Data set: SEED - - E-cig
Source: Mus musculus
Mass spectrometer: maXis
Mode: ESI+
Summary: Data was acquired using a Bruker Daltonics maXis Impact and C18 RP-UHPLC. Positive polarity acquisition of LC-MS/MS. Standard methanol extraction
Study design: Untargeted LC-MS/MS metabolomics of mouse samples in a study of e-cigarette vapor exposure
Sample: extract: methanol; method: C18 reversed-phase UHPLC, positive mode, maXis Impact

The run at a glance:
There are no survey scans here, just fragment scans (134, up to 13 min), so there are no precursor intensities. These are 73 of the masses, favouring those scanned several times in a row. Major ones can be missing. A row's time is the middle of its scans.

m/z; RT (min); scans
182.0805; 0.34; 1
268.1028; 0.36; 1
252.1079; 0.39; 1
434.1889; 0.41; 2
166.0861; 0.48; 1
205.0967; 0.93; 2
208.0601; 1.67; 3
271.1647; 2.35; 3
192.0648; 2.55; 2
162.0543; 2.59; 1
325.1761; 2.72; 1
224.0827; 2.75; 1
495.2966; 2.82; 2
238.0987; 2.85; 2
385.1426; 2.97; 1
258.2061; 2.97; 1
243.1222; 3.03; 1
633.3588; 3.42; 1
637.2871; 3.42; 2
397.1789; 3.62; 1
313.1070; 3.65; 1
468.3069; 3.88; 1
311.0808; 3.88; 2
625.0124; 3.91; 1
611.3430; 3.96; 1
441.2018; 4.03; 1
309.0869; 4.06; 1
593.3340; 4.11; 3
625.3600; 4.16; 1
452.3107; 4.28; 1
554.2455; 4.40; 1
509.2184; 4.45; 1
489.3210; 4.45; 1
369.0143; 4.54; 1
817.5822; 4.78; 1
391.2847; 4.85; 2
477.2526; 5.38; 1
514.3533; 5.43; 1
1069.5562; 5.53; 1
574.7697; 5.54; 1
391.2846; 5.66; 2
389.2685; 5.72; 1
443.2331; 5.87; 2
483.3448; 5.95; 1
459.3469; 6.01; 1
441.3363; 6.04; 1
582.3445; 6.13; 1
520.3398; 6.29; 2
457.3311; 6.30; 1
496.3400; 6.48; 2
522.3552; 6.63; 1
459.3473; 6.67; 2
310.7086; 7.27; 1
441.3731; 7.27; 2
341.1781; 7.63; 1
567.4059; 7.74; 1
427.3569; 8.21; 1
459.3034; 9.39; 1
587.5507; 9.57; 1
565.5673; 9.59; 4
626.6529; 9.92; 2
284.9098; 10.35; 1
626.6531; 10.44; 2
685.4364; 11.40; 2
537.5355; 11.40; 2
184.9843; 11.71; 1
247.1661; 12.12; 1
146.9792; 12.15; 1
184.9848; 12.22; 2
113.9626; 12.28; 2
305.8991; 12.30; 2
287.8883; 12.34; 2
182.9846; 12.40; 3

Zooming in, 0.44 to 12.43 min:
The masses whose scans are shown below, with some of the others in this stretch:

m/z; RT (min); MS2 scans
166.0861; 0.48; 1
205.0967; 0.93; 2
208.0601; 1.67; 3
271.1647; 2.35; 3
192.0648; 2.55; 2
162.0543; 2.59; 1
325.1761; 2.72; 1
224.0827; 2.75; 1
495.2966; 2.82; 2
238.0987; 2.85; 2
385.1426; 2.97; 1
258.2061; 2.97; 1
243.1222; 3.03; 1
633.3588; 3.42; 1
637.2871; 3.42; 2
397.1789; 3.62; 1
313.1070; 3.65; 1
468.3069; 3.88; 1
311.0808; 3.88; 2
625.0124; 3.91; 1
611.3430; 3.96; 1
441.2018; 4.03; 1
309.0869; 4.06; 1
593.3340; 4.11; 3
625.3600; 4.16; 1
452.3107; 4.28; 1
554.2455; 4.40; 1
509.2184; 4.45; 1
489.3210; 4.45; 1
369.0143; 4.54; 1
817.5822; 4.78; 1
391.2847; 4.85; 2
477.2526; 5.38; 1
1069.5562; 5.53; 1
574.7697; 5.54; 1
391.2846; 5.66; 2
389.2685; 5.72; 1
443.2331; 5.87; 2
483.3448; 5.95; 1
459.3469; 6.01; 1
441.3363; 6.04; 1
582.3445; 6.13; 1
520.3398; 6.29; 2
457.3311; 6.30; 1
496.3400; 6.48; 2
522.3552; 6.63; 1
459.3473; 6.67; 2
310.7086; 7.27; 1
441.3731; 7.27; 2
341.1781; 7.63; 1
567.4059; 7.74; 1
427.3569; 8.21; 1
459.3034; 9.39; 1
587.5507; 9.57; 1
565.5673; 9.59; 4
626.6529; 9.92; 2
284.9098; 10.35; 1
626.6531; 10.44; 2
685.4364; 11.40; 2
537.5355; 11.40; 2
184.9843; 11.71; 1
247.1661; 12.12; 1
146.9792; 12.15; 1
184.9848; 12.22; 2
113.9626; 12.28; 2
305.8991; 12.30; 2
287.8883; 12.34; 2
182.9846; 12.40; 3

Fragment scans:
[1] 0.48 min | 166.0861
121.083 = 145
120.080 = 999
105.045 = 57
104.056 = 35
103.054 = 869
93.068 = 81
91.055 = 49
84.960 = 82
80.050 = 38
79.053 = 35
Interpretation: Ion formula probably C9H12NO2+. May be an in-source fragment. (p = 0.87).
Peaks: m/z 93.068 C7H9+ loss of C2H3NO2; m/z 103.054 C8H7+ loss of CH5NO2; m/z 120.080 C8H10N+ loss of CH2O2

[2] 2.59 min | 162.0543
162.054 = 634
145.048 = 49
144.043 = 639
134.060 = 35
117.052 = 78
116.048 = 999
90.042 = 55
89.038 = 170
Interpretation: Likely formula C9H7NO2 ([M+H]+, ion C9H8NO2+). (p = 0.97).
Peaks: m/z 89.038 C7H5+ loss of C2H3NO2; m/z 116.048 C8H6N+ loss of CH2O2; m/z 144.043 C9H6NO+ loss of H2O; m/z 162.054 precursor
Possible structures for C9H7NO2 [M+H]+ (probability): 2,4-Quinolinediol, Oc1cc(O)c2ccccc2n1 (0.21); 2,8-Quinolinediol, O=c1ccc2cccc(O)c2[nH]1 (0.06); quinoline-2,6-diol, Oc1ccc2nc(O)ccc2c1 (0.04); 7-hydroxy-1H-quinolin-2-one, O=c1ccc2ccc(O)cc2[nH]1 (0.04); something else (0.65)

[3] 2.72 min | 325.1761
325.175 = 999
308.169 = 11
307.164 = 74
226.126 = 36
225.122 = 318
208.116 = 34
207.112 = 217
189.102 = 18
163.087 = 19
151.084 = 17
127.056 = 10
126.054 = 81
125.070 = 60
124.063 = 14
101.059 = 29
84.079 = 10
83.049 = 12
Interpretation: Level 4: C16H24N2O5 | [M+H]+.
Peaks: m/z 101.059 C5H9O2+; m/z 125.070 C6H9N2O+; m/z 126.054 C6H8NO2+; m/z 189.102 C11H13N2O+; m/z 207.112 C11H15N2O2+; m/z 225.122 C11H17N2O3+; m/z 307.164 C16H23N2O4+ loss of H2O; m/z 325.175 precursor

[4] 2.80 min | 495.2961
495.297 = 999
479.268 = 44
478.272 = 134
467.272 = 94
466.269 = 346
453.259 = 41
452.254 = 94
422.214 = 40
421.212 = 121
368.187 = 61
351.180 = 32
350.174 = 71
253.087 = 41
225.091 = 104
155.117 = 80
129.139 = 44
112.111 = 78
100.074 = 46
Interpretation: Likely formula C28H38N4O4 ([M+H]+, ion C28H39N4O4+). (p = 0.93).
Peaks: m/z 100.074 C5H10NO+; m/z 112.111 C7H14N+; m/z 155.117 C8H15N2O+; m/z 225.091 C15H13O2+; m/z 253.087 C19H11N+•; m/z 350.174 C22H24NO3+; m/z 351.180 C20H23N4O2+; m/z 368.187 C25H24N2O+•; m/z 421.212 C25H29N2O4+ loss of C3H10N2; m/z 466.269 C27H36N3O4+ loss of CH3N; m/z 495.297 precursor
Possible structures for C28H38N4O4 [M+H]+ (probability): O=C1CC2NCCCNCCCCN(CCCN1)C(=O)CCc1ccc(O)c(c1)Oc1ccc2cc1 (in silico) (0.14); O=C1CC2NCCCNCCCCN(CCCN1)C(=O)C(Cc1ccc(O)cc1)c1cc2ccc1O (in silico) (0.03); something else (0.83)

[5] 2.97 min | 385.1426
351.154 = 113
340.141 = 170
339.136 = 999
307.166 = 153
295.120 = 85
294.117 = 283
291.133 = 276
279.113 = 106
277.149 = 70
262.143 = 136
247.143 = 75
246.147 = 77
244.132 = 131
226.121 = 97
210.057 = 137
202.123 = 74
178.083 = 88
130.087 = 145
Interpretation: Ion formula probably C17H25N2O6S+. (p = 0.54).
Peaks: m/z 210.057 C10H12NO2S+; m/z 226.121 C15H16NO+; m/z 244.132 C15H18NO2+; m/z 246.147 C15H20NO2+; m/z 247.143 C14H19N2O2+; m/z 262.143 C15H20NO3+; m/z 279.113 C14H19N2O2S+; m/z 291.133 C15H19N2O4+ loss of C2H6O2S; m/z 339.136 C16H23N2O4S+ loss of CH2O2; m/z 351.154 C17H23N2O6+ loss of H2S
Possible structures for C17H24N2O6S [M+H]+ (probability): CS(=O)(=O)c1ccc(CC(N)C(O)C(=O)NC2(C(=O)O)CCCC2)cc1 (0.34); something else (0.66)

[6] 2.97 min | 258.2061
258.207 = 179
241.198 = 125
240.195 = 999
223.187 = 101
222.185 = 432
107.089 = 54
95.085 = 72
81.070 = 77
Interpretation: Ion formula probably C14H28NO3+. This spectrum alone may not be enough to confirm it. (p = 0.62).
Peaks: m/z 81.070 C6H9+; m/z 95.085 C7H11+; m/z 240.195 C14H26NO2+ loss of H2O; m/z 258.207 precursor

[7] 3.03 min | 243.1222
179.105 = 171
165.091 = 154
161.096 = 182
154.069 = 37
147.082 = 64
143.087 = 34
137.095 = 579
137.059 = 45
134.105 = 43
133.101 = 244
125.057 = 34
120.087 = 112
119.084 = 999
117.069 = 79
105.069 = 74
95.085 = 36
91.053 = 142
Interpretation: Likely formula C12H18O5 ([M+H]+, ion C12H19O5+). (p = 0.96).
Peaks: m/z 91.053 C7H7+; m/z 105.069 C8H9+; m/z 117.069 C9H9+; m/z 119.084 C9H11+; m/z 133.101 C10H13+; m/z 137.059 C8H9O2+; m/z 137.095 C9H13O+; m/z 161.096 C11H13O+; m/z 165.091 C10H13O2+ loss of C2H6O3; m/z 179.105 C11H15O2+ loss of CH2O2 + H2O

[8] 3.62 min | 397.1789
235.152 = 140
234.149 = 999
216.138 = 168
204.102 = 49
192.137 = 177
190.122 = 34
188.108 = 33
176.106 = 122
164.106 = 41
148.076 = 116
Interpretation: Ion formula probably C19H29N2O5S+. (p = 0.81). Likely class: Carboxylic acids and derivatives.
Peaks: m/z 148.076 C9H10NO+; m/z 164.106 C10H14NO+; m/z 176.106 C11H14NO+; m/z 192.137 C12H18NO+; m/z 216.138 C14H18NO+; m/z 234.149 C14H20NO2+

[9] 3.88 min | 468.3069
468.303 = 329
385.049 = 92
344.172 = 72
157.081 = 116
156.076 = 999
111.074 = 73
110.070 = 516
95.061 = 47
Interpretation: Likely formula C24H41N3O6 ([M+H]+, ion C24H42N3O6+). (p = 0.95).
Peaks: m/z 95.061 C5H7N2+; m/z 110.070 C5H8N3+; m/z 156.076 C6H10N3O2+; m/z 468.303 precursor

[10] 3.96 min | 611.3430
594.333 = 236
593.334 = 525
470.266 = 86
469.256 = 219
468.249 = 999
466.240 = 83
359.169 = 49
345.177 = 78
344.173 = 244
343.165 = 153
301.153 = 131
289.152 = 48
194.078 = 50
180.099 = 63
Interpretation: Likely formula C33H46N4O7 ([M+H]+, ion C33H47N4O7+). (p = 0.97). Likely class: Tetrapyrroles and derivatives.
Peaks: m/z 289.152 C16H21N2O3+; m/z 301.153 C17H21N2O3+; m/z 343.165 C19H23N2O4+; m/z 344.173 C22H22N3O+; m/z 359.169 C18H23N4O4+; m/z 468.249 C31H34NO3+; m/z 469.256 C28H37O6+; m/z 470.266 C31H36NO3+
Possible structures for C33H46N4O7 [M+H]+ (probability): CCC1C(C=C2NC(Cc3[nH]c(CC4NC(=O)C(C(C)O)=C4C)c(C)c3CCC(=O)O)=C(CCC(=O)O)C2C)NC(=O)C1C (0.06); CC=C1C(O)NC(Cc2[nH]c(C=c3[nH]c(=C(O)C4NC(=O)C(C)C4CC)c(C)c3CCC(=O)O)c(CCC(=O)O)c2C)C1C (0.06); something else (0.88)

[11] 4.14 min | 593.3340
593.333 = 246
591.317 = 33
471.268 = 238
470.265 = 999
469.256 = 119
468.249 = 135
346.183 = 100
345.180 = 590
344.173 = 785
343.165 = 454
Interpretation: Likely formula C33H44N4O6 ([M+H]+, ion C33H45N4O6+). (p = 0.99). Likely class: Tetrapyrroles and derivatives.
Peaks: m/z 343.165 C22H21N3O+•; m/z 344.173 C22H22N3O+; m/z 345.180 C19H25N2O4+; m/z 468.249 C31H34NO3+; m/z 469.256 C28H37O6+; m/z 470.265 C31H36NO3+; m/z 593.333 precursor
Possible structures for C33H44N4O6 [M+H]+ (probability): Urobilinogen, CCC1=C(C)C(Cc2[nH]c(Cc3[nH]c(CC4NC(=O)C(C)=C4CC)c(C)c3CCC(=O)O)c(CCC(=O)O)c2C)NC1=O (0.49); CCC1=C(C)C(Cc2[nH]c(Cc3[nH]c(CC4NC(=O)C(CC)=C4C)c(C)c3CCC(=O)O)c(CCC(=O)O)c2C)NC1=O (0.03); CCC=C(C)C(Cc1[nH]c(C=C2N=C(CC3NC(=O)C(C)=C3CC)C(C)=C2CCC(=O)O)c(CCC(=O)O)c1C)NC=O (0.03); something else (0.45)

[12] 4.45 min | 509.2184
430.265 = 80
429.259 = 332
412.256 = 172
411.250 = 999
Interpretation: Likely formula C24H38O8S ([M+Na]+, ion C24H38NaO8S+). (p = 0.99).
Peaks: m/z 411.250 C24H36NaO4+ loss of H2O4S; m/z 429.259 C24H38NaO5+ loss of SO3
Possible structures for C24H38O8S [M+Na]+ (probability): CC(CCC(=O)O)C1CCC2C3C(O)CC4CC(OS(=O)(=O)O)CCC4(C)C3CC(=O)C12C (in silico) (0.13); CC(CCC(=O)O)C1CCC2C3C(OS(=O)(=O)O)CC4CC(=O)CCC4(C)C3CC(O)C12C (0.13); CC(CCC(=O)O)C1CCC2C3C(=O)CC4CC(O)CCC4(C)C3CC(OS(=O)(=O)O)C12C (in silico) (0.03); something else (0.71)

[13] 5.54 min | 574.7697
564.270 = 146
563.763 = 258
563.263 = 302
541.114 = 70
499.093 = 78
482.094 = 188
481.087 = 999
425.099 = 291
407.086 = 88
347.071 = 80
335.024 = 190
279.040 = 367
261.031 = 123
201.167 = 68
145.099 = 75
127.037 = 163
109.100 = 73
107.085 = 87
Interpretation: Fragments with one fitting formula: 109.100 C8H13+, 107.085 C8H11+.

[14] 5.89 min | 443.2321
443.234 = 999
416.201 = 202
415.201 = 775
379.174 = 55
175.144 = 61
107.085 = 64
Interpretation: Ranked ion formulas (unconfirmed): C28H31N2O3+ 0.23. Fragments with one fitting formula: 107.085 C8H11+.

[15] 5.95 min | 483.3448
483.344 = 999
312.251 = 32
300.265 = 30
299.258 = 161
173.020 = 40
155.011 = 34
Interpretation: Ion formula C29H48NaO4+; adduct and structure open. Another ion of the same compound would help confirm this.

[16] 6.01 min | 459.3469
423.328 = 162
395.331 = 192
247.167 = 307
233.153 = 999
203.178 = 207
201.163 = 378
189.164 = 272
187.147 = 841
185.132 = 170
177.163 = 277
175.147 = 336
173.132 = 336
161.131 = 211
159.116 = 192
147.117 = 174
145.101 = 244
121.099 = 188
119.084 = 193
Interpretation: Likely formula C29H46O4 ([M+H]+, ion C29H47O4+). (p = 0.98). Likely class: Prenol lipids.
Peaks: m/z 119.084 C9H11+; m/z 145.101 C11H13+; m/z 147.117 C11H15+; m/z 159.116 C12H15+; m/z 161.131 C12H17+; m/z 173.132 C13H17+; m/z 175.147 C13H19+; m/z 177.163 C13H21+; m/z 187.147 C14H19+; m/z 189.164 C14H21+; m/z 201.163 C15H21+; m/z 203.178 C15H23+; m/z 233.153 C15H21O2+; m/z 247.167 C16H23O2+

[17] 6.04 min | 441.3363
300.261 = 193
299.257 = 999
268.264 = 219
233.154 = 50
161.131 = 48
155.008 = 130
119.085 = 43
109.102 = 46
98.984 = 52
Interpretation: Ion formula C29H45O3+; adduct and structure open. Another ion of the same compound would help confirm this. (p = 0.96).
Peaks: m/z 119.085 C9H11+; m/z 299.257 C18H35O3+

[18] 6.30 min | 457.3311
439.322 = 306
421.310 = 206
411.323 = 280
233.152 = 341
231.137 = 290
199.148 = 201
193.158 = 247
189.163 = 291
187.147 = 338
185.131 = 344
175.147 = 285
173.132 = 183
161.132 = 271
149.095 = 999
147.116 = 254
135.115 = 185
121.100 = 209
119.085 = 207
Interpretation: Likely formula C29H44O4 ([M+H]+, ion C29H45O4+). (p = 0.85).
Peaks: m/z 119.085 C9H11+; m/z 121.100 C9H13+; m/z 135.115 C10H15+; m/z 147.116 C11H15+; m/z 149.095 C10H13O+; m/z 161.132 C12H17+; m/z 173.132 C13H17+; m/z 175.147 C13H19+; m/z 185.131 C14H17+; m/z 187.147 C14H19+; m/z 189.163 C14H21+; m/z 193.158 C13H21O+; m/z 199.148 C15H19+; m/z 231.137 C15H19O2+; m/z 233.152 C15H21O2+; m/z 411.323 C28H43O2+ loss of CH2O2
Possible structures for C29H44O4 [M+H]+ (probability): 30-Norhederagenin, C=C1CCC2(C(=O)O)CCC3(C)C(=CCC4C5(C)CCC(O)C(C)(CO)C5CCC43C)C2C1 (0.11); CC(C)=CCCC1=C2C(CC3(C)C2CC(O)C2C4(C)CCC(O)C(C)C4CCC23C)OC1=O (0.04); something else (0.85)

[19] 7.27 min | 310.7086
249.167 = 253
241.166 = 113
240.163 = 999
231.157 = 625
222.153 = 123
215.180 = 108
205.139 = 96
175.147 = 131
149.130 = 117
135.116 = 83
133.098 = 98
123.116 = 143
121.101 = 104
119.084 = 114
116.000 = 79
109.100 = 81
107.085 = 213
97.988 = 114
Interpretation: Fragments with one fitting formula: 109.100 C8H13+, 107.085 C8H11+.

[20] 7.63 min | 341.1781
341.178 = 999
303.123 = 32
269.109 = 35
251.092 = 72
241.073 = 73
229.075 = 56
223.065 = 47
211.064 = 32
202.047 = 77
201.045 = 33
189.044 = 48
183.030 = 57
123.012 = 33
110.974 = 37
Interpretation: Reads as siloxane background ion. This scan alone may not settle the call. (p = 0.93)

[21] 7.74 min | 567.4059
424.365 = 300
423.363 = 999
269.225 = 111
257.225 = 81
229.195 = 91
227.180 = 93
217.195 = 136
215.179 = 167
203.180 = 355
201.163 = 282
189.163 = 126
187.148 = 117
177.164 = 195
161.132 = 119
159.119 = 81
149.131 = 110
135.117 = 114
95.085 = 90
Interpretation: Fragments with one fitting formula: 161.132 C12H17+, 149.131 C11H17+, 135.117 C10H15+, 95.085 C7H11+.

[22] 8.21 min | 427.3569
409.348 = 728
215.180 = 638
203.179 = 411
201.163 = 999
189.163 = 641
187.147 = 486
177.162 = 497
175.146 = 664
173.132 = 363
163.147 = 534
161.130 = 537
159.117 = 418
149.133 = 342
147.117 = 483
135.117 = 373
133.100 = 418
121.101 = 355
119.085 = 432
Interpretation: Ion formula C29H47O2+; adduct and structure open. (p = 1.00).
Peaks: m/z 119.085 C9H11+; m/z 121.101 C9H13+; m/z 133.100 C10H13+; m/z 135.117 C10H15+; m/z 147.117 C11H15+; m/z 159.117 C12H15+; m/z 163.147 C12H19+; m/z 177.162 C13H21+; m/z 187.147 C14H19+; m/z 189.163 C14H21+; m/z 201.163 C15H21+; m/z 203.179 C15H23+

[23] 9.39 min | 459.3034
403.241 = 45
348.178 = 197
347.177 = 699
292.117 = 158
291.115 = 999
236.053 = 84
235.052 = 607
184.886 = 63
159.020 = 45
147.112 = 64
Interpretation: Ranked ion formulas (unconfirmed): C27H43N2O2S+ 0.08. Fragments with one fitting formula: 147.112 C6H15N2O2+.

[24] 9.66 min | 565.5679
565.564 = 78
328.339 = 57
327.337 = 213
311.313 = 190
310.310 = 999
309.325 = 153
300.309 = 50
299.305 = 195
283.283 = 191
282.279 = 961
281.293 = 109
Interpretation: Ion formula probably C36H73N2O2+. This spectrum alone may not be enough to confirm it.

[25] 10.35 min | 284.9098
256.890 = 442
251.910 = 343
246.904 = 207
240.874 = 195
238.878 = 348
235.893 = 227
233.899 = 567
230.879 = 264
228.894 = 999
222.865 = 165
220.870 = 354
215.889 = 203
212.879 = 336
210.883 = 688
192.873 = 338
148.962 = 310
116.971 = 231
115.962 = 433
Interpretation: Reads as inorganic or metal-containing ion. (p = 0.80)

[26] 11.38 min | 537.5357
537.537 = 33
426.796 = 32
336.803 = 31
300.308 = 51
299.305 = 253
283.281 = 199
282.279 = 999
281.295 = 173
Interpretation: [M+H]+ of C34H68N2O2; a weak lead is N-[2-(hexadecanoylamino)ethyl]hexadecanamide, CCCCCCCCCCCCCCCC(=O)NCCNC(=O)CCCCCCCCCCCCCCC or something close to it. (p = 0.66). Likely class: Fatty Acyls.
Peaks: m/z 282.279 C18H36NO+; m/z 299.305 C18H39N2O+; m/z 537.537 precursor

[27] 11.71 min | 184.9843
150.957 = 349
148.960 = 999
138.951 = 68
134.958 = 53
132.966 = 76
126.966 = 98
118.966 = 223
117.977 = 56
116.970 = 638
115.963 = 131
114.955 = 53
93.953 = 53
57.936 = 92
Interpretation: Reads as inorganic or metal-containing ion. (p = 0.80)

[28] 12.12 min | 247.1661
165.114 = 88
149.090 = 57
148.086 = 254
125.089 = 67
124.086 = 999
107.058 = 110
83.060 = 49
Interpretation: Ion formula probably C12H19N6+. (p = 0.74).
Peaks: m/z 83.060 C4H7N2+; m/z 124.086 C6H10N3+; m/z 148.086 C8H10N3+ loss of C4H9N3

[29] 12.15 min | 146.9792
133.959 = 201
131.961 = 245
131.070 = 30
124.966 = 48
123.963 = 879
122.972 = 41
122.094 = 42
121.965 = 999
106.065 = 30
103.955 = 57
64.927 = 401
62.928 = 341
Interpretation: Reads as inorganic or metal-containing ion. (p = 0.80)

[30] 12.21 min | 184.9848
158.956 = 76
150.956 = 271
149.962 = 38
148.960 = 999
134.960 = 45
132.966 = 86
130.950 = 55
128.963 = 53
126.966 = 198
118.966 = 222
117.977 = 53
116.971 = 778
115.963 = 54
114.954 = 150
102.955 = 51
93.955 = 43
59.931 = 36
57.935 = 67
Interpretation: Reads as inorganic or metal-containing ion. (p = 0.80)

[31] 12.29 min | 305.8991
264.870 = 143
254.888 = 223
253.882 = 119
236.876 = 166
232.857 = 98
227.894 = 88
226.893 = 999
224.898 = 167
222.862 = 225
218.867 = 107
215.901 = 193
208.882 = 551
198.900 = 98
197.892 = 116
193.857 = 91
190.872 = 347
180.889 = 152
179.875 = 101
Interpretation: Reads as inorganic or metal-containing ion. (p = 0.80)

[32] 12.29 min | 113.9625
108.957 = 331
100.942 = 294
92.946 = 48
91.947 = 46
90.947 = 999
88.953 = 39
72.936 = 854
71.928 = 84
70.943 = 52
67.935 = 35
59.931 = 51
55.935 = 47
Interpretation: Reads as inorganic or metal-containing ion. (p = 0.80)

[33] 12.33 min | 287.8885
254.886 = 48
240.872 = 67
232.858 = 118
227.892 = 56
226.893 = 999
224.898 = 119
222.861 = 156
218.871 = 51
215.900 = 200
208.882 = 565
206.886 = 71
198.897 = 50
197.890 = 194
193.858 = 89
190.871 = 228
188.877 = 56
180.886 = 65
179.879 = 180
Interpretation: Reads as inorganic or metal-containing ion. (p = 0.80)

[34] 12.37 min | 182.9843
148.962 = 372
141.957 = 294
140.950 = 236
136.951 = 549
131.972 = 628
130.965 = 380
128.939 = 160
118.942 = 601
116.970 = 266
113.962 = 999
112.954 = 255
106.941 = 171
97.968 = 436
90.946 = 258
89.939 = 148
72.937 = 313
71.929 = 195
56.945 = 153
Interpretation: Reads as inorganic or metal-containing ion. (p = 0.80)

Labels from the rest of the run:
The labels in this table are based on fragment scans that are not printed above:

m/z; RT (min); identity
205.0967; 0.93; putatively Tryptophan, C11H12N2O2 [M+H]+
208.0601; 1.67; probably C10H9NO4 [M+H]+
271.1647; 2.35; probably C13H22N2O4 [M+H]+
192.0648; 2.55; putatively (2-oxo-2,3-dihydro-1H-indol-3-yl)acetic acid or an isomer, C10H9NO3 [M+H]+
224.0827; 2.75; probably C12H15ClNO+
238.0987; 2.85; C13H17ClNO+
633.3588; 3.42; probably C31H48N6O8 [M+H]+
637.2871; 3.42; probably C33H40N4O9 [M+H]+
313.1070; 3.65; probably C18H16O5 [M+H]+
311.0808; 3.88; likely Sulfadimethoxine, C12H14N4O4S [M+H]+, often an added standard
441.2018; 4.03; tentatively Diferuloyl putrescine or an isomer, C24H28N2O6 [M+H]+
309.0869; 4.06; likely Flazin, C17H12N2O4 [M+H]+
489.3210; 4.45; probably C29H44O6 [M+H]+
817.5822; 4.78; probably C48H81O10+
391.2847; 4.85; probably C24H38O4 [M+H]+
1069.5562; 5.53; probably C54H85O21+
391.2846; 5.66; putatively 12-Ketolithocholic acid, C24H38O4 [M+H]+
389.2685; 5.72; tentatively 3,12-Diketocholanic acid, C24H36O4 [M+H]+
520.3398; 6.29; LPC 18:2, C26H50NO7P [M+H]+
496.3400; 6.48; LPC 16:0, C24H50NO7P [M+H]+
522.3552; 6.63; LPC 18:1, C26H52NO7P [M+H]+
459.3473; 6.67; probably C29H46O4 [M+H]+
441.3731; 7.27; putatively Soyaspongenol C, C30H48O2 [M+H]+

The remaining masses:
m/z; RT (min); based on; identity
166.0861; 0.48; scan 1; tentatively C9H12NO2+
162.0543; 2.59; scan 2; probably C9H7NO2 [M+H]+
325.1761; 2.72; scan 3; probably C16H24N2O5 [M+H]+
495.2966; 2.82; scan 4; probably C28H38N4O4 [M+H]+
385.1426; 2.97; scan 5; tentatively C17H25N2O6S+
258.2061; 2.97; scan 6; tentatively C14H28NO3+
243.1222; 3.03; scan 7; probably C12H18O5 [M+H]+
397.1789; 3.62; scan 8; tentatively C19H29N2O5S+
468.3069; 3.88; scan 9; probably C24H41N3O6 [M+H]+
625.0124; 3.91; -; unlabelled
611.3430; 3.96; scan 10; probably C33H46N4O7 [M+H]+
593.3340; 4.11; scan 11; probably C33H44N4O6 [M+H]+
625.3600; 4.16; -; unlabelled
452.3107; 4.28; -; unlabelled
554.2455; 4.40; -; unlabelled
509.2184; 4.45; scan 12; probably C24H38O8S [M+Na]+
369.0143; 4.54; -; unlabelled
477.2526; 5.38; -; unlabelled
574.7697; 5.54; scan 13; unlabelled
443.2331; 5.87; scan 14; unlabelled
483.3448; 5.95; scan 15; probably C29H48NaO4+
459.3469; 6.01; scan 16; probably C29H46O4 [M+H]+
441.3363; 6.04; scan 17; probably C29H45O3+
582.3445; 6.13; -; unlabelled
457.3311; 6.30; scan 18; probably C29H44O4 [M+H]+
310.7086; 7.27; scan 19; unlabelled
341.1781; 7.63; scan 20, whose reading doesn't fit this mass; unlabelled
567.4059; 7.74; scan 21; unlabelled
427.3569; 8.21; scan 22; C29H47O2+
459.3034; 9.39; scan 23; unlabelled
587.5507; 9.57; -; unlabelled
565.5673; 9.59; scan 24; tentatively C36H73N2O2+
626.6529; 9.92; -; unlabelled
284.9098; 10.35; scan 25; probably an inorganic or metal-containing ion
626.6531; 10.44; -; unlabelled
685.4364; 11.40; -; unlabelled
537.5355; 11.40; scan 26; tentatively N-[2-(hexadecanoylamino)ethyl]hexadecanamide or an isomer, C34H68N2O2 [M+H]+, usually a lab contaminant
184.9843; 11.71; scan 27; probably an inorganic or metal-containing ion
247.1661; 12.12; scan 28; tentatively C12H19N6+
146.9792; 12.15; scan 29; probably an inorganic or metal-containing ion
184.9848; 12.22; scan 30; probably an inorganic or metal-containing ion
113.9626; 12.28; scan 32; probably an inorganic or metal-containing ion
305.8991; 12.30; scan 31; probably an inorganic or metal-containing ion
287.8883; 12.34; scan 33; probably an inorganic or metal-containing ion
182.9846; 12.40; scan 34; probably an inorganic or metal-containing ion